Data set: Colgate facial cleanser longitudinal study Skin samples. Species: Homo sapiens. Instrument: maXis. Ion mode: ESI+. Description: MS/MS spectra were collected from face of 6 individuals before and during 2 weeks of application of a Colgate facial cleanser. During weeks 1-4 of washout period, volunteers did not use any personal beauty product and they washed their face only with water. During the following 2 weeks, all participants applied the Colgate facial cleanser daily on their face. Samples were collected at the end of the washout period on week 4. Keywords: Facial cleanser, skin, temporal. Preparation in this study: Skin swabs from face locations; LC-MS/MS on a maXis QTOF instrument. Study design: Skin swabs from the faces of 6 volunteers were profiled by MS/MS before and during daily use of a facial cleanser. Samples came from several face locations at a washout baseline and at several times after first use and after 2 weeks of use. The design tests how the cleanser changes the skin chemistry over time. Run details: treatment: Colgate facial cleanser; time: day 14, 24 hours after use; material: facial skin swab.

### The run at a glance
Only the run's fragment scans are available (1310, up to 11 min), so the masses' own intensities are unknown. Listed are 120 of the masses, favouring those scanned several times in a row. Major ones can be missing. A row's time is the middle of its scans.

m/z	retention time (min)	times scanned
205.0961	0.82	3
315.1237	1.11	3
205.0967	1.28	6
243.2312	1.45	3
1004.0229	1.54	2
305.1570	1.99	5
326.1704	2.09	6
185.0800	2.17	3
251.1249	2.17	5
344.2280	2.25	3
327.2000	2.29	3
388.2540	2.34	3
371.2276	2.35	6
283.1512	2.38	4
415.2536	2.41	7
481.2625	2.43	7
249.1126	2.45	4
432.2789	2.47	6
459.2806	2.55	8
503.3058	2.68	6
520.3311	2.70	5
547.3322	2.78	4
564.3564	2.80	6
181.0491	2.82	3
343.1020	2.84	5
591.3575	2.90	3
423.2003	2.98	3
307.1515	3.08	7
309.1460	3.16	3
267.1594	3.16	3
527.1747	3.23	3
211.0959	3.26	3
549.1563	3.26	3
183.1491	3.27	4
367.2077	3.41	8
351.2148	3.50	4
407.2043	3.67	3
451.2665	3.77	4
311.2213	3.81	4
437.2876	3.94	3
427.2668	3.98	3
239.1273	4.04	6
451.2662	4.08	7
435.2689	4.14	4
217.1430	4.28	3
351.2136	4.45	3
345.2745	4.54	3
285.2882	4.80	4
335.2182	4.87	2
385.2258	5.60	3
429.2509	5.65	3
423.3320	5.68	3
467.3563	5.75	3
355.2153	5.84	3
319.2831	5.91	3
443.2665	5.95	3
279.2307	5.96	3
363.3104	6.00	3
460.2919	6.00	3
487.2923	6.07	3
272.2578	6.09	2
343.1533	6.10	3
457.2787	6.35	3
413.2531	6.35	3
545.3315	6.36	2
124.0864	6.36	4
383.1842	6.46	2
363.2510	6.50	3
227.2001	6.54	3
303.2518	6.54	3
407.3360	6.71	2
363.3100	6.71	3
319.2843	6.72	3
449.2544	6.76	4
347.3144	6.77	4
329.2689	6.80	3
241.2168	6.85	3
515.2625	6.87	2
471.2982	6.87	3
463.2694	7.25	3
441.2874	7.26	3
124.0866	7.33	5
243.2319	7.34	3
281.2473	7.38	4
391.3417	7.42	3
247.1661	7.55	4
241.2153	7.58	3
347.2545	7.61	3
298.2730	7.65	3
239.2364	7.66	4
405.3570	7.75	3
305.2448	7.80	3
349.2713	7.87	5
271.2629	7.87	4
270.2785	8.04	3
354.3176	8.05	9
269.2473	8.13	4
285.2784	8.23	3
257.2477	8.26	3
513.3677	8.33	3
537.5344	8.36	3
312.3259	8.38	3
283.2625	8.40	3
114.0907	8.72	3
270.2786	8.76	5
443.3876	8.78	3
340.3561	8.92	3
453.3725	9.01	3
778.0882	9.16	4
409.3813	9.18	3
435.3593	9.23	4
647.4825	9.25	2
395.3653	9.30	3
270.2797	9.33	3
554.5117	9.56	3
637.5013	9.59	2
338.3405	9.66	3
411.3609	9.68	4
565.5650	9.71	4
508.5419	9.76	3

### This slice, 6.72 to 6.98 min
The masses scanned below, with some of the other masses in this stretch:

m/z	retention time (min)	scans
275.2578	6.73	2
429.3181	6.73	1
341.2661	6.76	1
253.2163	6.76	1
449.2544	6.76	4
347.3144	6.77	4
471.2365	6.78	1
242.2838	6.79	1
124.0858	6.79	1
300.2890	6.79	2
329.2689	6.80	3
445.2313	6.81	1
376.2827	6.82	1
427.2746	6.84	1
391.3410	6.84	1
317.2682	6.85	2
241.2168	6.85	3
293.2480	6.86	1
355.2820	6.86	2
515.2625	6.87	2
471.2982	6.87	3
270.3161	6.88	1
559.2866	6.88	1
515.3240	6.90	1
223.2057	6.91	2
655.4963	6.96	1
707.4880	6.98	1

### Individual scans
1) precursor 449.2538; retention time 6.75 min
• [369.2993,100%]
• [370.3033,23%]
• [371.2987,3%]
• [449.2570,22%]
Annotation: Precursor loses SO3 to 369.2993. Likely 2-[2-(2-tetradecoxyethoxy)ethoxy]ethyl hydrogen sulfate, CCCCCCCCCCCCCCOCCOCCOCCOS(=O)(=O)O or a close isomer (C20H42O7S, [M+Na]+). Estimated probability 0.79. Likely class: Organic sulfuric acids and derivatives.

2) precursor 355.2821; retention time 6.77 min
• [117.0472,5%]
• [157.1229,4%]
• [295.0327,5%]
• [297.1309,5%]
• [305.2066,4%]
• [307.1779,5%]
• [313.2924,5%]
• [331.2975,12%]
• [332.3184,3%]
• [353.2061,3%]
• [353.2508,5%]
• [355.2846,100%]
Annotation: Tentative composition C21H39O4+. A better scan would help confirm this.

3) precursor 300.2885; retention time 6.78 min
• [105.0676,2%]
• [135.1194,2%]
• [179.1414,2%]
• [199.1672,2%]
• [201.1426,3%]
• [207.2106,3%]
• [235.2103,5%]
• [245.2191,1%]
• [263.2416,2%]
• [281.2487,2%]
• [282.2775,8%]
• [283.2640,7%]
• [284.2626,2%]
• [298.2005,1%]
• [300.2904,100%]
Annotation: Precursor loses H2O to 282.2775. Composition C18H38NO2+; not identified further.

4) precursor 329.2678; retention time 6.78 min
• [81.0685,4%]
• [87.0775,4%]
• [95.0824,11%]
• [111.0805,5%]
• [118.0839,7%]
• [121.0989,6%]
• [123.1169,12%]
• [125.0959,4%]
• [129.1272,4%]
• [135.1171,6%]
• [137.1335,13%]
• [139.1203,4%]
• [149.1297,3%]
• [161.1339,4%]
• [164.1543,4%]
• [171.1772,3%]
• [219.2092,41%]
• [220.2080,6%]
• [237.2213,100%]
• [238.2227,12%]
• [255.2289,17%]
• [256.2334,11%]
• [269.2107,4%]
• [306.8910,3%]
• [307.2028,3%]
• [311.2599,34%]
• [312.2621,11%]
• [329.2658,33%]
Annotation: Likely the lipid MG 16:1 (C19H36O4, [M+H]+). Estimated probability 0.76.

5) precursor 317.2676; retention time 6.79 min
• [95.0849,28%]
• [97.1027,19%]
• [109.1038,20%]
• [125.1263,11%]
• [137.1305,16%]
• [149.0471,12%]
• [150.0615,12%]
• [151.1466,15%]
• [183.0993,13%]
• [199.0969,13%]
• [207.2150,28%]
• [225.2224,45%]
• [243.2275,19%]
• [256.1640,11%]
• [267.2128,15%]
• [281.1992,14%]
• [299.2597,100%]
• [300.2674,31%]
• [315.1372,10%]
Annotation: Tentatively the lipid MG 15:0 (C18H36O4, [M+H]+). A better scan would help confirm this. Estimated probability 0.54.

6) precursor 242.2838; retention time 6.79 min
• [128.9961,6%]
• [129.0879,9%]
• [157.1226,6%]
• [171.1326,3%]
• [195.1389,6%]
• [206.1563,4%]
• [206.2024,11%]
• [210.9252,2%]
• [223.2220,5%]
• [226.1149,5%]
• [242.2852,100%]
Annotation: Tentative composition C16H36N+.

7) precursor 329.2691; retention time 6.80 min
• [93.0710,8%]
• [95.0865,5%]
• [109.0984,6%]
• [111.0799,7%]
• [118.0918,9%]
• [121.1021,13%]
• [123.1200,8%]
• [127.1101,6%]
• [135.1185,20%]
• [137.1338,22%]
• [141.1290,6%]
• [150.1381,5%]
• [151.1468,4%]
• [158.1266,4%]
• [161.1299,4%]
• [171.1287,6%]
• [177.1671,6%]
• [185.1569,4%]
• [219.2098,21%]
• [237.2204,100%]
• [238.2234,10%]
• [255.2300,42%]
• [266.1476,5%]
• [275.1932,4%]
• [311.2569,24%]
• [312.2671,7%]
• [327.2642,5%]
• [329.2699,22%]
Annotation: Precursor loses H2O to 311.2569. Likely formula C19H36O4 ([M+H]+, ion C19H37O4+). Estimated probability 0.92.

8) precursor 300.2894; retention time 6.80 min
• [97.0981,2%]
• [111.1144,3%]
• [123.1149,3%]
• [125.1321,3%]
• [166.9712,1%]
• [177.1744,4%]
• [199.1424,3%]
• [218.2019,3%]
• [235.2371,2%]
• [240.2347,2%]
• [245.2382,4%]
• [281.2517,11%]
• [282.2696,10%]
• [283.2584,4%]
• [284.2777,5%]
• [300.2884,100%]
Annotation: Composition C18H38NO2+; not identified further.

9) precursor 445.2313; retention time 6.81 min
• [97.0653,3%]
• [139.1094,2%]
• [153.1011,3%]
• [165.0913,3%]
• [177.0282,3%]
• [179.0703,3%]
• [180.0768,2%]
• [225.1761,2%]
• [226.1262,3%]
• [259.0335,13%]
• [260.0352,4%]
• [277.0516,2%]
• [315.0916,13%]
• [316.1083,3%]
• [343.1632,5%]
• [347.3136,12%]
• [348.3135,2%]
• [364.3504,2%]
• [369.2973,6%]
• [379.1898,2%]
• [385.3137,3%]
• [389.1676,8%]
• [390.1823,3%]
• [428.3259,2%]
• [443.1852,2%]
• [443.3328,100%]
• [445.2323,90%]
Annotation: Tentative composition C20H39NaO7P+. This ion alone may not settle the call.

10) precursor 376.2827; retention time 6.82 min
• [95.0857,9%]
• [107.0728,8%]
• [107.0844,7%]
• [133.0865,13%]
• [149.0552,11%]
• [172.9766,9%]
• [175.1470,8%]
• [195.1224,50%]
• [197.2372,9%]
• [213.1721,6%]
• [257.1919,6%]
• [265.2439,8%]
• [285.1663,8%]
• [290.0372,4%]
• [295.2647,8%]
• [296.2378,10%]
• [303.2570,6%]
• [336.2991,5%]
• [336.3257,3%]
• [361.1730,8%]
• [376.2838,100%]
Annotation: Tentative composition C23H38NO3+. A better scan would help confirm this.

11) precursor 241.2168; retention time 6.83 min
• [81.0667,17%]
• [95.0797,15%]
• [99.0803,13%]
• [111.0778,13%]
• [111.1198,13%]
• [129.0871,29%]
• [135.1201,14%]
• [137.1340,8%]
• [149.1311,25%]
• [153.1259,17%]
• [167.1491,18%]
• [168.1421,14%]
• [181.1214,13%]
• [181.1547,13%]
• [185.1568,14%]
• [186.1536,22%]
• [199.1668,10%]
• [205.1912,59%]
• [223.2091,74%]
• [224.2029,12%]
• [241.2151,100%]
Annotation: Likely formula C15H28O2 ([M+H]+, ion C15H29O2+). Some main peaks are unassigned, so the spectrum may be mixed.

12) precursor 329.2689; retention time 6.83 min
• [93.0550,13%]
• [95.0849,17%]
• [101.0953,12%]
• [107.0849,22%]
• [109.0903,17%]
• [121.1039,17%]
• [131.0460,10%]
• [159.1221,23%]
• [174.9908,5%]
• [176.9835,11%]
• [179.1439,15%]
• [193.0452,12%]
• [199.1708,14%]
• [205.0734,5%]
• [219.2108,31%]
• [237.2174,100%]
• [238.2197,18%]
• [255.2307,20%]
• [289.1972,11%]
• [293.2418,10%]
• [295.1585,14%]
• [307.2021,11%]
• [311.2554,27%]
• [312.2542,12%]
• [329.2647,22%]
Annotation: Composition C19H37O4+; not identified further. Some main peaks are unassigned, so the spectrum may be mixed.

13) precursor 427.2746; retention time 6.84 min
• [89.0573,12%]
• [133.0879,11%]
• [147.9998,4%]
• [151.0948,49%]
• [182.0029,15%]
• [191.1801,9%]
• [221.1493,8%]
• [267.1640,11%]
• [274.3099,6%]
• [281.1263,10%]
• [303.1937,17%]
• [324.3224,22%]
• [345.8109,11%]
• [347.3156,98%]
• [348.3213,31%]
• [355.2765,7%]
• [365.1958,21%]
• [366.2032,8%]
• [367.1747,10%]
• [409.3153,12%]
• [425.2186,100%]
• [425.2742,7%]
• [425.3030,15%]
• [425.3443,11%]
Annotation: Appears at about the same time as scan 1, and the two masses fit one molecule, C20H42O7S, as [M+Na]+ there and [M+H]+ here. So this ion is probably C20H43O7S+.

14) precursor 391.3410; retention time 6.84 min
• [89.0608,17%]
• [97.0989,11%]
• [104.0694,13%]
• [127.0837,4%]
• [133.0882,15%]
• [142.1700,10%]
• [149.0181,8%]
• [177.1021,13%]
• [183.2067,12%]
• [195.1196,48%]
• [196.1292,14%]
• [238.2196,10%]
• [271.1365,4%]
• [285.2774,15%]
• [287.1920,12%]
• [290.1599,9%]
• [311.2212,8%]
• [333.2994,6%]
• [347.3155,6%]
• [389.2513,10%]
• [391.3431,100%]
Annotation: Tentative composition C22H47O5+.

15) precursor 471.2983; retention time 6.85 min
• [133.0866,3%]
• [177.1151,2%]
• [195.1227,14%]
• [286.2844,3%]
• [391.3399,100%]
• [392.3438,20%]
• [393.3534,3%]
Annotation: Precursor loses SO3 to 391.3399. Likely CCCCCCCCCCCCCCOCCOCCOCCOCCOS(=O)(=O)O or a close isomer (C22H46O8S, [M+H]+). Estimated probability 0.71. Likely class: Organic sulfuric acids and derivatives.

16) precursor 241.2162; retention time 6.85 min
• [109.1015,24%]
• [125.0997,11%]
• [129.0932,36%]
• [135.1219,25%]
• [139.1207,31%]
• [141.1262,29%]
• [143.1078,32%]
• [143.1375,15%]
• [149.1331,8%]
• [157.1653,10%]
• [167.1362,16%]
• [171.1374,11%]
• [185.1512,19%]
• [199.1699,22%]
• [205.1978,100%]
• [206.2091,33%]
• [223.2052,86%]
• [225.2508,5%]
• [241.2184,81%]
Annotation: Precursor loses H2O to 223.2052, C3H6 to 199.1699. Small ions: 109.1015 C8H13+. Formula: undetermined. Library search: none.

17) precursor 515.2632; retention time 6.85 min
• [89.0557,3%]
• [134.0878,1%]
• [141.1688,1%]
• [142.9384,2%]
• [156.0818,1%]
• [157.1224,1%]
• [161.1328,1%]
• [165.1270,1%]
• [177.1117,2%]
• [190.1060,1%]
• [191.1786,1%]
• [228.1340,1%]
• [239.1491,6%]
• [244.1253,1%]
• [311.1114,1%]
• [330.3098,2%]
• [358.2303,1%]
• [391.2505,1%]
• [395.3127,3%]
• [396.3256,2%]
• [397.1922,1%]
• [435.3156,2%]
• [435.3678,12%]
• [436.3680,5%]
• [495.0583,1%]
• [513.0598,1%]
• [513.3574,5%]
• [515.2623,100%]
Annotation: Elutes with scan 15, and together they fit one molecule, C22H46O8S, as [M+H]+ there and [M+2Na-H]+ here. Without that clue: Small ions: 161.1328 C12H17+, 156.0818 C11H10N+. Formula: undetermined. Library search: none.

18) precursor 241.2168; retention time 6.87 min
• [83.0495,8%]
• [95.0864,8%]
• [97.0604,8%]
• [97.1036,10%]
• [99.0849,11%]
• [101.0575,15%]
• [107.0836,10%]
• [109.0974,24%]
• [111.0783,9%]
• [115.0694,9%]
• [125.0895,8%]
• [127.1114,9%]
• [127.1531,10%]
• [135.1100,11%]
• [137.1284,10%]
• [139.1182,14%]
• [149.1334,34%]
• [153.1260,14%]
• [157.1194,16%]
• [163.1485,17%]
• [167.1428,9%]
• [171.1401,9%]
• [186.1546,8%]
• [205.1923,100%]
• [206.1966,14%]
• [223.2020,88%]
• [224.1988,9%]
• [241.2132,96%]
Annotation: Small ions: 95.0864 C7H11+. Formula: undetermined. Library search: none.

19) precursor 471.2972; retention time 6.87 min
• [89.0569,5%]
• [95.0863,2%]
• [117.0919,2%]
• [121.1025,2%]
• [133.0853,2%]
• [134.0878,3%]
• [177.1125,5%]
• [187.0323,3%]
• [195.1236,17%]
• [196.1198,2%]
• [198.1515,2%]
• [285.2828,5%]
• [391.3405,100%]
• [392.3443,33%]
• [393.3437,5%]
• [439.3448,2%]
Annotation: Precursor loses SO3 to 391.3405. Tentative composition C22H47O8S+. This ion alone may not settle the call. Estimated probability 0.68.

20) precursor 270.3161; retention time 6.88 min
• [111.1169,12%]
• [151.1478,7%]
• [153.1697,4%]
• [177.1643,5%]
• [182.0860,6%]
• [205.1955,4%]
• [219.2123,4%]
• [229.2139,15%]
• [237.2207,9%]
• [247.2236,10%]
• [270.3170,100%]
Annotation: Tentative composition C18H40N+. A better scan would help confirm this.

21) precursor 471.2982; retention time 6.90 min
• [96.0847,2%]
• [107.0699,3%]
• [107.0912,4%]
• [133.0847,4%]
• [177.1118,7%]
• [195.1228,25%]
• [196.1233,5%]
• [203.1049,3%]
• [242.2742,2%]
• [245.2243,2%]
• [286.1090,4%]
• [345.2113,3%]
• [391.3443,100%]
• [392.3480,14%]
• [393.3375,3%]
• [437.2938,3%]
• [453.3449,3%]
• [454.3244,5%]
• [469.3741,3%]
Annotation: Precursor loses SO3 to 391.3443. Tentatively CCCCCCCCCCCCCCOCCOCCOCCOCCOS(=O)(=O)O or a related isomer (C22H46O8S, [M+H]+). Estimated probability 0.70. Likely class: Organic sulfuric acids and derivatives.

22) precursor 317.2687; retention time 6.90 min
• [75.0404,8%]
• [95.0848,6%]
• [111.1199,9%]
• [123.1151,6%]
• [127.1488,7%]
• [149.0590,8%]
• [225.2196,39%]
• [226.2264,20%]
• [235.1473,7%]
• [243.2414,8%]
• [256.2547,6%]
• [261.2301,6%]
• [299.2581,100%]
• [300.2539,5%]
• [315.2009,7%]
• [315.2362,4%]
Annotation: Precursor loses H2O to 299.2581. Tentatively the lipid MG 15:0 (C18H36O4, [M+H]+). A better scan would help confirm this. Estimated probability 0.54.

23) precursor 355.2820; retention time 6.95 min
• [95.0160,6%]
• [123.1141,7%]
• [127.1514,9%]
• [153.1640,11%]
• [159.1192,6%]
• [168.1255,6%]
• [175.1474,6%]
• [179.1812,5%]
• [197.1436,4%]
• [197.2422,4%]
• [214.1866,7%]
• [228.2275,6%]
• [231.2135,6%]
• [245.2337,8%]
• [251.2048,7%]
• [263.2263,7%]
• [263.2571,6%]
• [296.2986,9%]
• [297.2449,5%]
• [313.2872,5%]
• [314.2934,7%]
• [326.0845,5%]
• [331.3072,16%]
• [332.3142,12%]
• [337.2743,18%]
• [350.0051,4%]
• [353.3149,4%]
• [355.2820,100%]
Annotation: Composition C21H39O4+; not identified further. A better scan would help confirm this.

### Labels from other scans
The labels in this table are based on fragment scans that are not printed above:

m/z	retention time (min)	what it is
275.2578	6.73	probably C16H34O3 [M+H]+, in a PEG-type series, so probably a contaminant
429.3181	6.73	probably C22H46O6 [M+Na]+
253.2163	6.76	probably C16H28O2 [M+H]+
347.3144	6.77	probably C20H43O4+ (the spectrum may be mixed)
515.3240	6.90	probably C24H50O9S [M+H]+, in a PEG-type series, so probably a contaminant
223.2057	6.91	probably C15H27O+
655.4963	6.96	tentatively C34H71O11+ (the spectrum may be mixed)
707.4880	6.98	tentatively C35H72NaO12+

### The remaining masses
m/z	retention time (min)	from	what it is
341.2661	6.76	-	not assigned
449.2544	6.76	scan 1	likely 2-[2-(2-tetradecoxyethoxy)ethoxy]ethyl hydrogen sulfate or an isomer, C20H42O7S [M+Na]+, usually a lab contaminant
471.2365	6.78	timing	probably [M+2Na-H]+ of the molecule that gives 449.2544 (C20H42O7S), usually a lab contaminant
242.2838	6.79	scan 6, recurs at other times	tentatively C16H36N+ (perhaps background, or a peak's tail)
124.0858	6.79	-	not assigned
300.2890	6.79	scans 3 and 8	probably C18H38NO2+
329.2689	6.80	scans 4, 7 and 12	likely MG 16:1, C19H36O4 [M+H]+
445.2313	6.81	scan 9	tentatively C20H39NaO7P+
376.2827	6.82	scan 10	tentatively C23H38NO3+
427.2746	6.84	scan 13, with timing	probably [M+H]+ of the molecule that gives 449.2544 (C20H42O7S), usually a lab contaminant
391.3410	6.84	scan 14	tentatively C22H47O5+
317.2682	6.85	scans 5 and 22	tentatively MG 15:0, C18H36O4 [M+H]+
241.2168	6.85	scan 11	probably C15H28O2 [M+H]+ (the spectrum may be mixed)
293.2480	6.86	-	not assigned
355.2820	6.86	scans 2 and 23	tentatively C21H39O4+
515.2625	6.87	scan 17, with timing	probably [M+2Na-H]+ of the molecule that gives 471.2982 (likely CCCCCCCCCCCCCCOCCOCCOCCOCCOS(=O)(=O)O or an isomer), usually a lab contaminant
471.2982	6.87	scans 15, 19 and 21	likely CCCCCCCCCCCCCCOCCOCCOCCOCCOS(=O)(=O)O or an isomer, C22H46O8S [M+H]+, usually a lab contaminant
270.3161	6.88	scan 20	tentatively C18H40N+
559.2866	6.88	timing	probably [M+2Na-H]+ of the molecule that gives 515.3240 (C24H50O9S), in a PEG-type series, so probably a contaminant

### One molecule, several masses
- At 6.76 min, 3 masses probably come from one molecule, likely 2-[2-(2-tetradecoxyethoxy)ethoxy]ethyl hydrogen sulfate or an isomer (C20H42O7S), usually a lab contaminant: 449.2544 [M+Na]+, 427.2746 [M+H]+ and 471.2365 [M+2Na-H]+.
- At 6.87 min, 2 masses probably come from one molecule, likely CCCCCCCCCCCCCCOCCOCCOCCOCCOS(=O)(=O)O or an isomer (C22H46O8S), usually a lab contaminant: 471.2982 [M+H]+ and 515.2625 [M+2Na-H]+.
- At 6.90 min, 2 masses probably come from one molecule, C24H50O9S, in a PEG-type series, so probably a contaminant: 515.3240 [M+H]+ and 559.2866 [M+2Na-H]+.